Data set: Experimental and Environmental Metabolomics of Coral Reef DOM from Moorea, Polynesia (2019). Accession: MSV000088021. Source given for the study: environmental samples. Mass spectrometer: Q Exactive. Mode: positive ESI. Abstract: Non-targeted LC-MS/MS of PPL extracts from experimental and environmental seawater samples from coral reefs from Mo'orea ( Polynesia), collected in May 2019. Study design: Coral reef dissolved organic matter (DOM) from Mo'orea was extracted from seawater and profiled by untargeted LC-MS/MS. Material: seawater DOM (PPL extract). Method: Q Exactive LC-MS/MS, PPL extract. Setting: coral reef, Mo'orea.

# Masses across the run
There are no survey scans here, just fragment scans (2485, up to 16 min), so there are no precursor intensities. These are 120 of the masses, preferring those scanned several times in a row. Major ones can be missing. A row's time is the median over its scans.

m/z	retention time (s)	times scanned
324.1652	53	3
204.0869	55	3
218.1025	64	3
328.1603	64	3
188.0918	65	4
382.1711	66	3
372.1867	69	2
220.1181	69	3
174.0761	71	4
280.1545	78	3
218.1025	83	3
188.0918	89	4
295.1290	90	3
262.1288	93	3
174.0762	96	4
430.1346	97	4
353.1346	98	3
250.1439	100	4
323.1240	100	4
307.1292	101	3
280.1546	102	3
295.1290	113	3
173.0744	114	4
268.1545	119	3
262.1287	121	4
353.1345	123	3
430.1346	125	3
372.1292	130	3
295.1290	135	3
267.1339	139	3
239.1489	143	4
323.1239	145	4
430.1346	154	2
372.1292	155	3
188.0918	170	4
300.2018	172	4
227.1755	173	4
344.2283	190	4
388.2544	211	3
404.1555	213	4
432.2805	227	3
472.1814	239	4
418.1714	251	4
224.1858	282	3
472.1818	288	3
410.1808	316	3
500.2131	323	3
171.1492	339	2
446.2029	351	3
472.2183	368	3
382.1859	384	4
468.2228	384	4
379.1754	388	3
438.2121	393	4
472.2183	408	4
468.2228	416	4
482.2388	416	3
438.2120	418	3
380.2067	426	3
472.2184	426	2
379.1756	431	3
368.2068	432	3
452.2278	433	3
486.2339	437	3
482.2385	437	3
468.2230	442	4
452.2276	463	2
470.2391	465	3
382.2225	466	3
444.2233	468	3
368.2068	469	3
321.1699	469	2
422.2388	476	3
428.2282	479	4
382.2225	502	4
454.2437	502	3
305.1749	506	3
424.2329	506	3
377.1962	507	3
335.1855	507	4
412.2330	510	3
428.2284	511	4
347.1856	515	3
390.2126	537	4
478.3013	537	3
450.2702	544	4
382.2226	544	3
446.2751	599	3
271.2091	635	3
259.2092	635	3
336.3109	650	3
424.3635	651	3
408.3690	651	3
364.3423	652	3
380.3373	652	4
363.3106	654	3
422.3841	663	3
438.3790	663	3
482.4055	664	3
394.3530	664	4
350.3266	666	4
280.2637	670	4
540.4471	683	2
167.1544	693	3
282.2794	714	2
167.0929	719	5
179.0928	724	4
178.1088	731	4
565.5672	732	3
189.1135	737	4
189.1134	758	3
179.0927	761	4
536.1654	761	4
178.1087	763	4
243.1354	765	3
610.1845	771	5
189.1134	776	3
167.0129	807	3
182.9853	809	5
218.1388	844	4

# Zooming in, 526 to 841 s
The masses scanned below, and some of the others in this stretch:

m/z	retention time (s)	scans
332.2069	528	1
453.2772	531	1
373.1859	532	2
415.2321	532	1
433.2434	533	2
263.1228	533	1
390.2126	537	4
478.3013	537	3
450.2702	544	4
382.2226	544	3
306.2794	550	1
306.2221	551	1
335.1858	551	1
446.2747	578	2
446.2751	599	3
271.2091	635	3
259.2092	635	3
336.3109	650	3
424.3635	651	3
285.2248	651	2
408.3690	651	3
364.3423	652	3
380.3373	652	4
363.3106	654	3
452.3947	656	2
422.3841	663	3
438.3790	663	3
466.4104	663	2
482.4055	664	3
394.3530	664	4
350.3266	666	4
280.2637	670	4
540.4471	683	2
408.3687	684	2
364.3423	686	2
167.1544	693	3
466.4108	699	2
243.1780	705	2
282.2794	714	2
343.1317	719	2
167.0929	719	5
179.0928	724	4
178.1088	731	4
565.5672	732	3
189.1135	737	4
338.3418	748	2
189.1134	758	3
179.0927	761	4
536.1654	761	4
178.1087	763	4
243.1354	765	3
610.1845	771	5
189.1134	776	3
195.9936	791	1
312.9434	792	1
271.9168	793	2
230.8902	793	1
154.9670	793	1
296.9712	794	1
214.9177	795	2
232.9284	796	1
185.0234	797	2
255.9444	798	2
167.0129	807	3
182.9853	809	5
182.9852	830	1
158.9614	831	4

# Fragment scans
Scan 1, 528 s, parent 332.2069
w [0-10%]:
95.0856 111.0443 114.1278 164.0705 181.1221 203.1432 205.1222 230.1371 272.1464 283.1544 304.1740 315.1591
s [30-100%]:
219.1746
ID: C16H30NO6+; most likely C16H26O6 as [M+NH4]+. No structure assigned. A better scan would help confirm this.
Peaks: 219.1746 C15H23O+

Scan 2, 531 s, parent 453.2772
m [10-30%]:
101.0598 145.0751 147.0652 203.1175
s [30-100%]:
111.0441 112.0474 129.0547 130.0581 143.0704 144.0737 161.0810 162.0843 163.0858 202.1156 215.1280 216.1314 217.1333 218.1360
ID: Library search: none. No confident formula. Low-mass fragments fit 161.0810 C7H13O4+, 147.0652 C6H11O4+, 143.0704 C7H11O3+, 129.0547 C6H9O3+, 111.0441 C6H7O2+, 101.0598 C5H9O2+.

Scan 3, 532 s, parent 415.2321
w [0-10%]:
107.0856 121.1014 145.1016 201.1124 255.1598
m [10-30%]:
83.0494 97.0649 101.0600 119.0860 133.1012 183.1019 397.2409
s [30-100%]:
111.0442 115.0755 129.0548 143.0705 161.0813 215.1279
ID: Tentative composition C21H35O8+.
Peaks: 255.1598 C14H23O4+ (C7H12O4 lost); 215.1279 C11H19O4+; 201.1124 C10H17O4+; 183.1019 C10H15O3+; 161.0813 C7H13O4+; 145.1016 C11H13+; 143.0705 C7H11O3+; 133.1012 C10H13+; 129.0548 C6H9O3+; 121.1014 C9H13+; 119.0860 C9H11+; 115.0755 C6H11O2+; 111.0442 C6H7O2+; 107.0856 C8H11+; 101.0600 C5H9O2+; 97.0649 C6H9O+; 83.0494 C5H7O+

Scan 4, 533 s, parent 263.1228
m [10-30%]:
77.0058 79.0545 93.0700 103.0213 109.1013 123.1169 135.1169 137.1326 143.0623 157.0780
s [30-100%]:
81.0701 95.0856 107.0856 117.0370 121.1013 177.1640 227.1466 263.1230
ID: Tentative composition C13H24ClOS+.
Peaks: 263.1230 C13H24ClOS+ precursor; 227.1466 C13H23OS+ (HCl lost); 177.1640 C13H21+; 157.0780 C9H14Cl+ (C4H10OS lost); 143.0623 C8H12Cl+ (C5H12OS lost); 137.1326 C10H17+ (C3H7ClOS lost); 135.1169 C10H15+; 123.1169 C9H15+ (C4H9ClOS lost); 121.1013 C9H13+; 117.0370 C5H9OS+ (C8H15Cl lost); 109.1013 C8H13+ (C5H11ClOS lost); 107.0856 C8H11+; 103.0213 C4H7OS+ (C9H17Cl lost); 95.0856 C7H11+ (C6H13ClOS lost); 93.0700 C7H9+; 81.0701 C6H9+ (C7H15ClOS lost); 79.0545 C6H7+; 77.0058 C2H5OS+ (C11H19Cl lost)

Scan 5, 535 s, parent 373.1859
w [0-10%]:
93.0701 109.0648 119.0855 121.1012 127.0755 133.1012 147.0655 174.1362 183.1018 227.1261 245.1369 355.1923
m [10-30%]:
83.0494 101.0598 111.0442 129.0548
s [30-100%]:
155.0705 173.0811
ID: C18H29O8+; most likely C18H28O8 as [M+H]+. No structure assigned.
Peaks: 183.1018 C10H15O3+ (C8H14O5 lost); 173.0811 C8H13O4+; 155.0705 C8H11O3+; 147.0655 C6H11O4+; 129.0548 C6H9O3+; 111.0442 C6H7O2+; 101.0598 C5H9O2+; 83.0494 C5H7O+
Structure candidates for C18H28O8 [M+H]+, most likely first: 12% O=C1CCCCC(=O)OCCOC(=O)CCCCC(=O)OCCCCO1 (in silico); 3% O=C1CCCCC(=O)OCCCCOC(=O)CCC(=O)OCCCCO1 (in silico); 85% not listed

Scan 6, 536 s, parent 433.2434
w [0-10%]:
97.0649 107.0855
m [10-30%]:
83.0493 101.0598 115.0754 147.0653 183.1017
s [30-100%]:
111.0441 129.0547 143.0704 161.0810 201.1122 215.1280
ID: C21H37O9+; most likely C21H36O9 as [M+H]+. No structure assigned.
Peaks: 215.1280 C11H19O4+; 201.1122 C10H17O4+; 183.1017 C10H15O3+; 161.0810 C7H13O4+; 147.0653 C6H11O4+; 143.0704 C7H11O3+; 129.0547 C6H9O3+; 115.0754 C6H11O2+; 111.0441 C6H7O2+; 101.0598 C5H9O2+; 97.0649 C6H9O+; 83.0493 C5H7O+

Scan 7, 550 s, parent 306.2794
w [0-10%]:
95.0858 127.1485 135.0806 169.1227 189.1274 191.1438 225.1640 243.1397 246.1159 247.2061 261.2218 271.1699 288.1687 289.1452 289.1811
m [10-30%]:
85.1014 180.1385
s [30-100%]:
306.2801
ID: C20H36NO+; most likely C20H35NO as [M+H]+. No structure assigned. Likely class: Benzene and substituted derivatives.
Peaks: 306.2801 C20H36NO+ precursor; 261.2218 C18H29O+ (C2H7N lost); 247.2061 C17H27O+ (C3H9N lost); 191.1438 C13H19O+ (C7H17N lost); 180.1385 C11H18NO+ (C9H18 lost); 135.0806 C9H11O+ (C11H25N lost); 127.1485 C9H19+ (C11H17NO lost); 95.0858 C7H11+; 85.1014 C6H13+

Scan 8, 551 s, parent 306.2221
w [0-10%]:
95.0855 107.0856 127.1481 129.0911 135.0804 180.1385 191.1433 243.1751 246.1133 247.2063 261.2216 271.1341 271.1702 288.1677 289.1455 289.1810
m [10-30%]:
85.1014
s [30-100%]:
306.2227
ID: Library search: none. No confident formula. Low-mass fragments fit 129.0911 C7H13O2+, 127.1481 C9H19+, 95.0855 C7H11+, 85.1014 C6H13+.

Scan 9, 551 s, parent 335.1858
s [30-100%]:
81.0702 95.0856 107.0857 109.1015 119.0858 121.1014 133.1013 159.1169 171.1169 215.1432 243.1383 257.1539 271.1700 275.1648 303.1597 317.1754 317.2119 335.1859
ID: Composition C19H27O5+; not identified further.
Peaks: 335.1859 C19H27O5+ precursor; 317.1754 C19H25O4+ (H2O lost); 303.1597 C18H23O4+ (CH4O lost); 275.1648 C17H23O3+ (C2H4O2 lost); 271.1700 C18H23O2+ (CH2O2 + H2O lost); 257.1539 C17H21O2+ (C2H6O3 lost); 243.1383 C16H19O2+ (C3H8O3 lost); 215.1432 C15H19O+ (C4H8O4 lost); 171.1169 C13H15+ (C6H12O5 lost); 159.1169 C12H15+ (C7H12O5 lost); 133.1013 C10H13+; 121.1014 C9H13+; 119.0858 C9H11+; 109.1015 C8H13+; 107.0857 C8H11+; 95.0856 C7H11+; 81.0702 C6H9+

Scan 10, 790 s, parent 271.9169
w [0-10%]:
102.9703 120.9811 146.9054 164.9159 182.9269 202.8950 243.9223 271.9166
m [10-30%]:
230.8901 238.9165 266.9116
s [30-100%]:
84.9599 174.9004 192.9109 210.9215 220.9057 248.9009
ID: Reads as inorganic or metal-containing ion.

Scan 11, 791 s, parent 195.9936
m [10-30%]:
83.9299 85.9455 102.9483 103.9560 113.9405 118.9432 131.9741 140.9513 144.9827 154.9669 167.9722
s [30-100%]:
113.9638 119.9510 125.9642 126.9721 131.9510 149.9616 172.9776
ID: Reads as inorganic or metal-containing ion.

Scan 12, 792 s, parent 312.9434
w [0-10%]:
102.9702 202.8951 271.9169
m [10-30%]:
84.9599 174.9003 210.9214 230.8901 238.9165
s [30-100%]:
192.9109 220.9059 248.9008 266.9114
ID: Reads as inorganic or metal-containing ion.

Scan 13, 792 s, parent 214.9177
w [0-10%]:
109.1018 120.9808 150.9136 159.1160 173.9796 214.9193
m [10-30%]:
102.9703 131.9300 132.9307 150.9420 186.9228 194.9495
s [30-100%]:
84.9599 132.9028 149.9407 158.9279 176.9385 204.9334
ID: Reads as inorganic or metal-containing ion.

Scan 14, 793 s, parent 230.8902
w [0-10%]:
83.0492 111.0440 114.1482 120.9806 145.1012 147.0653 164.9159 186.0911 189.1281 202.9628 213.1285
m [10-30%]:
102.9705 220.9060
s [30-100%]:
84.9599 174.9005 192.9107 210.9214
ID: Reads as inorganic or metal-containing ion.

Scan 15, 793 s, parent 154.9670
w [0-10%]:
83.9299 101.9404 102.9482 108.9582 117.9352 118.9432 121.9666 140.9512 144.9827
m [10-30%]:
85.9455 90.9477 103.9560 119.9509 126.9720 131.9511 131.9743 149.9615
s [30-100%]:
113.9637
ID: Reads as inorganic or metal-containing ion.

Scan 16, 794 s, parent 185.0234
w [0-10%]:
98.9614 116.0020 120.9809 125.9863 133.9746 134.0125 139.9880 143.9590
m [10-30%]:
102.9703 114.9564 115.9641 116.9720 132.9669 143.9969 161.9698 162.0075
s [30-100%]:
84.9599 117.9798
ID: Reads as inorganic or metal-containing ion.

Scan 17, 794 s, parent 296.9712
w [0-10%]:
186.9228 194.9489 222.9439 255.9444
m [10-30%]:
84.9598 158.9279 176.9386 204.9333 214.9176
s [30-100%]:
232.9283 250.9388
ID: Reads as inorganic or metal-containing ion.

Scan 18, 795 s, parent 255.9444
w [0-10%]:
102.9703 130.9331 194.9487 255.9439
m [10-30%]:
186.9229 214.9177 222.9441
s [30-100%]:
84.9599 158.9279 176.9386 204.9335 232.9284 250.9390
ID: Reads as inorganic or metal-containing ion.

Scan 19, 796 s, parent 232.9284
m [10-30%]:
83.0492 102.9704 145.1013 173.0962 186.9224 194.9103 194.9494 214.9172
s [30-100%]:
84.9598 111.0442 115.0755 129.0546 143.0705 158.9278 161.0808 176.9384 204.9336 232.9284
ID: Reads as inorganic or metal-containing ion. A better scan would help confirm this.

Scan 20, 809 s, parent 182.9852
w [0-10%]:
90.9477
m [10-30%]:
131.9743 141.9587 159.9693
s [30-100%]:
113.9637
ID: Reads as inorganic or metal-containing ion.

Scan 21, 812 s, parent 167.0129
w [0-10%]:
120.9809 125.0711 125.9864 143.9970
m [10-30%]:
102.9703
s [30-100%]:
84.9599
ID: Reads as inorganic or metal-containing ion.

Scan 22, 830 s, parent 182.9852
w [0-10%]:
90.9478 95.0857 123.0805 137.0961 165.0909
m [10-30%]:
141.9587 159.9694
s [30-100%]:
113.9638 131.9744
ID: Reads as iron adduct ion (FeC5H7N2O2+). A better scan would help confirm this.

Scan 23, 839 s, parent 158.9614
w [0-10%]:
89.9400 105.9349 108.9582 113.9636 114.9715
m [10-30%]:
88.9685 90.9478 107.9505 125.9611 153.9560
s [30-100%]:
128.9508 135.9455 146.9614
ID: Reads as salt cluster ion.

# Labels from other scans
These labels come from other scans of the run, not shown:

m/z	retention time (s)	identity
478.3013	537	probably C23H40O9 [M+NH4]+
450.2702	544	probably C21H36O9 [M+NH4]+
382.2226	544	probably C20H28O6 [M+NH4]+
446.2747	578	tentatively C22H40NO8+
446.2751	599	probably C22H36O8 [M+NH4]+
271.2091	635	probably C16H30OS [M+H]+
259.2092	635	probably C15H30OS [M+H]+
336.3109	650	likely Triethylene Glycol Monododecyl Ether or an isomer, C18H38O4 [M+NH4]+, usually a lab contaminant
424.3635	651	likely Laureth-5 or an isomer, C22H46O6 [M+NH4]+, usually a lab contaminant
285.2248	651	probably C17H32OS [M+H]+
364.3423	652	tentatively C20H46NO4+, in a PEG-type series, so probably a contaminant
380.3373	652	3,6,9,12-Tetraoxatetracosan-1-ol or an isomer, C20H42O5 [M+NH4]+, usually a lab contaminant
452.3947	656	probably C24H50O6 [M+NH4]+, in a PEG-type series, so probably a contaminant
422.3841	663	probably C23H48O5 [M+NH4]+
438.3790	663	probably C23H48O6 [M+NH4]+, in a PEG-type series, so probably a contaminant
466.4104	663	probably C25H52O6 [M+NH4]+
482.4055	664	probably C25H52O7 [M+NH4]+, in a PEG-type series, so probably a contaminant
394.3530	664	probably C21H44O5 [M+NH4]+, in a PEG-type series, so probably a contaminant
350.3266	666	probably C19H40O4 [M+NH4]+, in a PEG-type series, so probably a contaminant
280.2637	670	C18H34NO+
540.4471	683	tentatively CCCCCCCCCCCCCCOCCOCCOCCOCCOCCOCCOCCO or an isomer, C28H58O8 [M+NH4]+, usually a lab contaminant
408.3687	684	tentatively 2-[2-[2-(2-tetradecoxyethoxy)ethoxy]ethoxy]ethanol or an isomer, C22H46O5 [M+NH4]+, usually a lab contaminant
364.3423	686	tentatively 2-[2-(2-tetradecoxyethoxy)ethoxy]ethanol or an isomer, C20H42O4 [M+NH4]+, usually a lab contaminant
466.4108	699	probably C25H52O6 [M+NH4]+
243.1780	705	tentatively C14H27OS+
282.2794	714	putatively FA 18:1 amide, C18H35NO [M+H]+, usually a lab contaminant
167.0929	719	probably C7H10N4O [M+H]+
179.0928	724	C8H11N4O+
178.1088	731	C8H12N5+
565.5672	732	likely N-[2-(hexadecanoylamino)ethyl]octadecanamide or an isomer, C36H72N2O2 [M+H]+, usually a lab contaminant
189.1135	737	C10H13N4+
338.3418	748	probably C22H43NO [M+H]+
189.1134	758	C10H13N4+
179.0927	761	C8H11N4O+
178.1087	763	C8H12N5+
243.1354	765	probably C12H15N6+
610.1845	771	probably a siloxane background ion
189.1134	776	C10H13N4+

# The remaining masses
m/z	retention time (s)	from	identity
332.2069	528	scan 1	probably C16H26O6 [M+NH4]+
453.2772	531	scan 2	no label
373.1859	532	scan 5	probably C18H28O8 [M+H]+
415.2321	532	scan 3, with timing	probably [M+H-H2O]+ of the molecule that gives 433.2434 (C21H36O9)
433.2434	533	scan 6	probably C21H36O9 [M+H]+
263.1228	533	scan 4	tentatively C13H24ClOS+
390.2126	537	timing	probably [M+NH4]+ of the molecule that gives 373.1859 (C18H28O8)
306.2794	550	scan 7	probably C20H35NO [M+H]+
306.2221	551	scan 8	no label
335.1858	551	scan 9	C19H27O5+
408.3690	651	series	likely an ethoxylated polymer, one of a series with steps of C2H4O
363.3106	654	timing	probably [M+H]+ of the molecule that gives 380.3373 (3,6,9,12-Tetraoxatetracosan-1-ol or an isomer), usually a lab contaminant
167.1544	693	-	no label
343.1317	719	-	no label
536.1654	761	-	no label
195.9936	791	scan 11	probably an inorganic or metal-containing ion
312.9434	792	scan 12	probably an inorganic or metal-containing ion
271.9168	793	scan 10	probably an inorganic or metal-containing ion
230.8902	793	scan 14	probably an inorganic or metal-containing ion
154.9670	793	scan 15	probably an inorganic or metal-containing ion
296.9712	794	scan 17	probably an inorganic or metal-containing ion
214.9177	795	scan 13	probably an inorganic or metal-containing ion
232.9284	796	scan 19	probably an inorganic or metal-containing ion
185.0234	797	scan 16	probably an inorganic or metal-containing ion
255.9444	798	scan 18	probably an inorganic or metal-containing ion
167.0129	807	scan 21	probably an inorganic or metal-containing ion
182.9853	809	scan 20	probably an inorganic or metal-containing ion
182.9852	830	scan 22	probably an iron adduct ion
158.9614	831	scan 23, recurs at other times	probably a salt cluster ion (perhaps background, or a peak's tail)

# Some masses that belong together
- At 532 s, 2 masses probably come from one molecule, C18H28O8: 373.1859 [M+H]+ and 390.2126 [M+NH4]+.
- At 533 s, 2 masses probably come from one molecule, C21H36O9: 433.2434 [M+H]+ and 415.2321 [M+H-H2O]+.
- At 652 s, 2 masses probably come from one molecule, 3,6,9,12-Tetraoxatetracosan-1-ol or an isomer (C20H42O5), usually a lab contaminant: 380.3373 [M+NH4]+ and 363.3106 [M+H]+.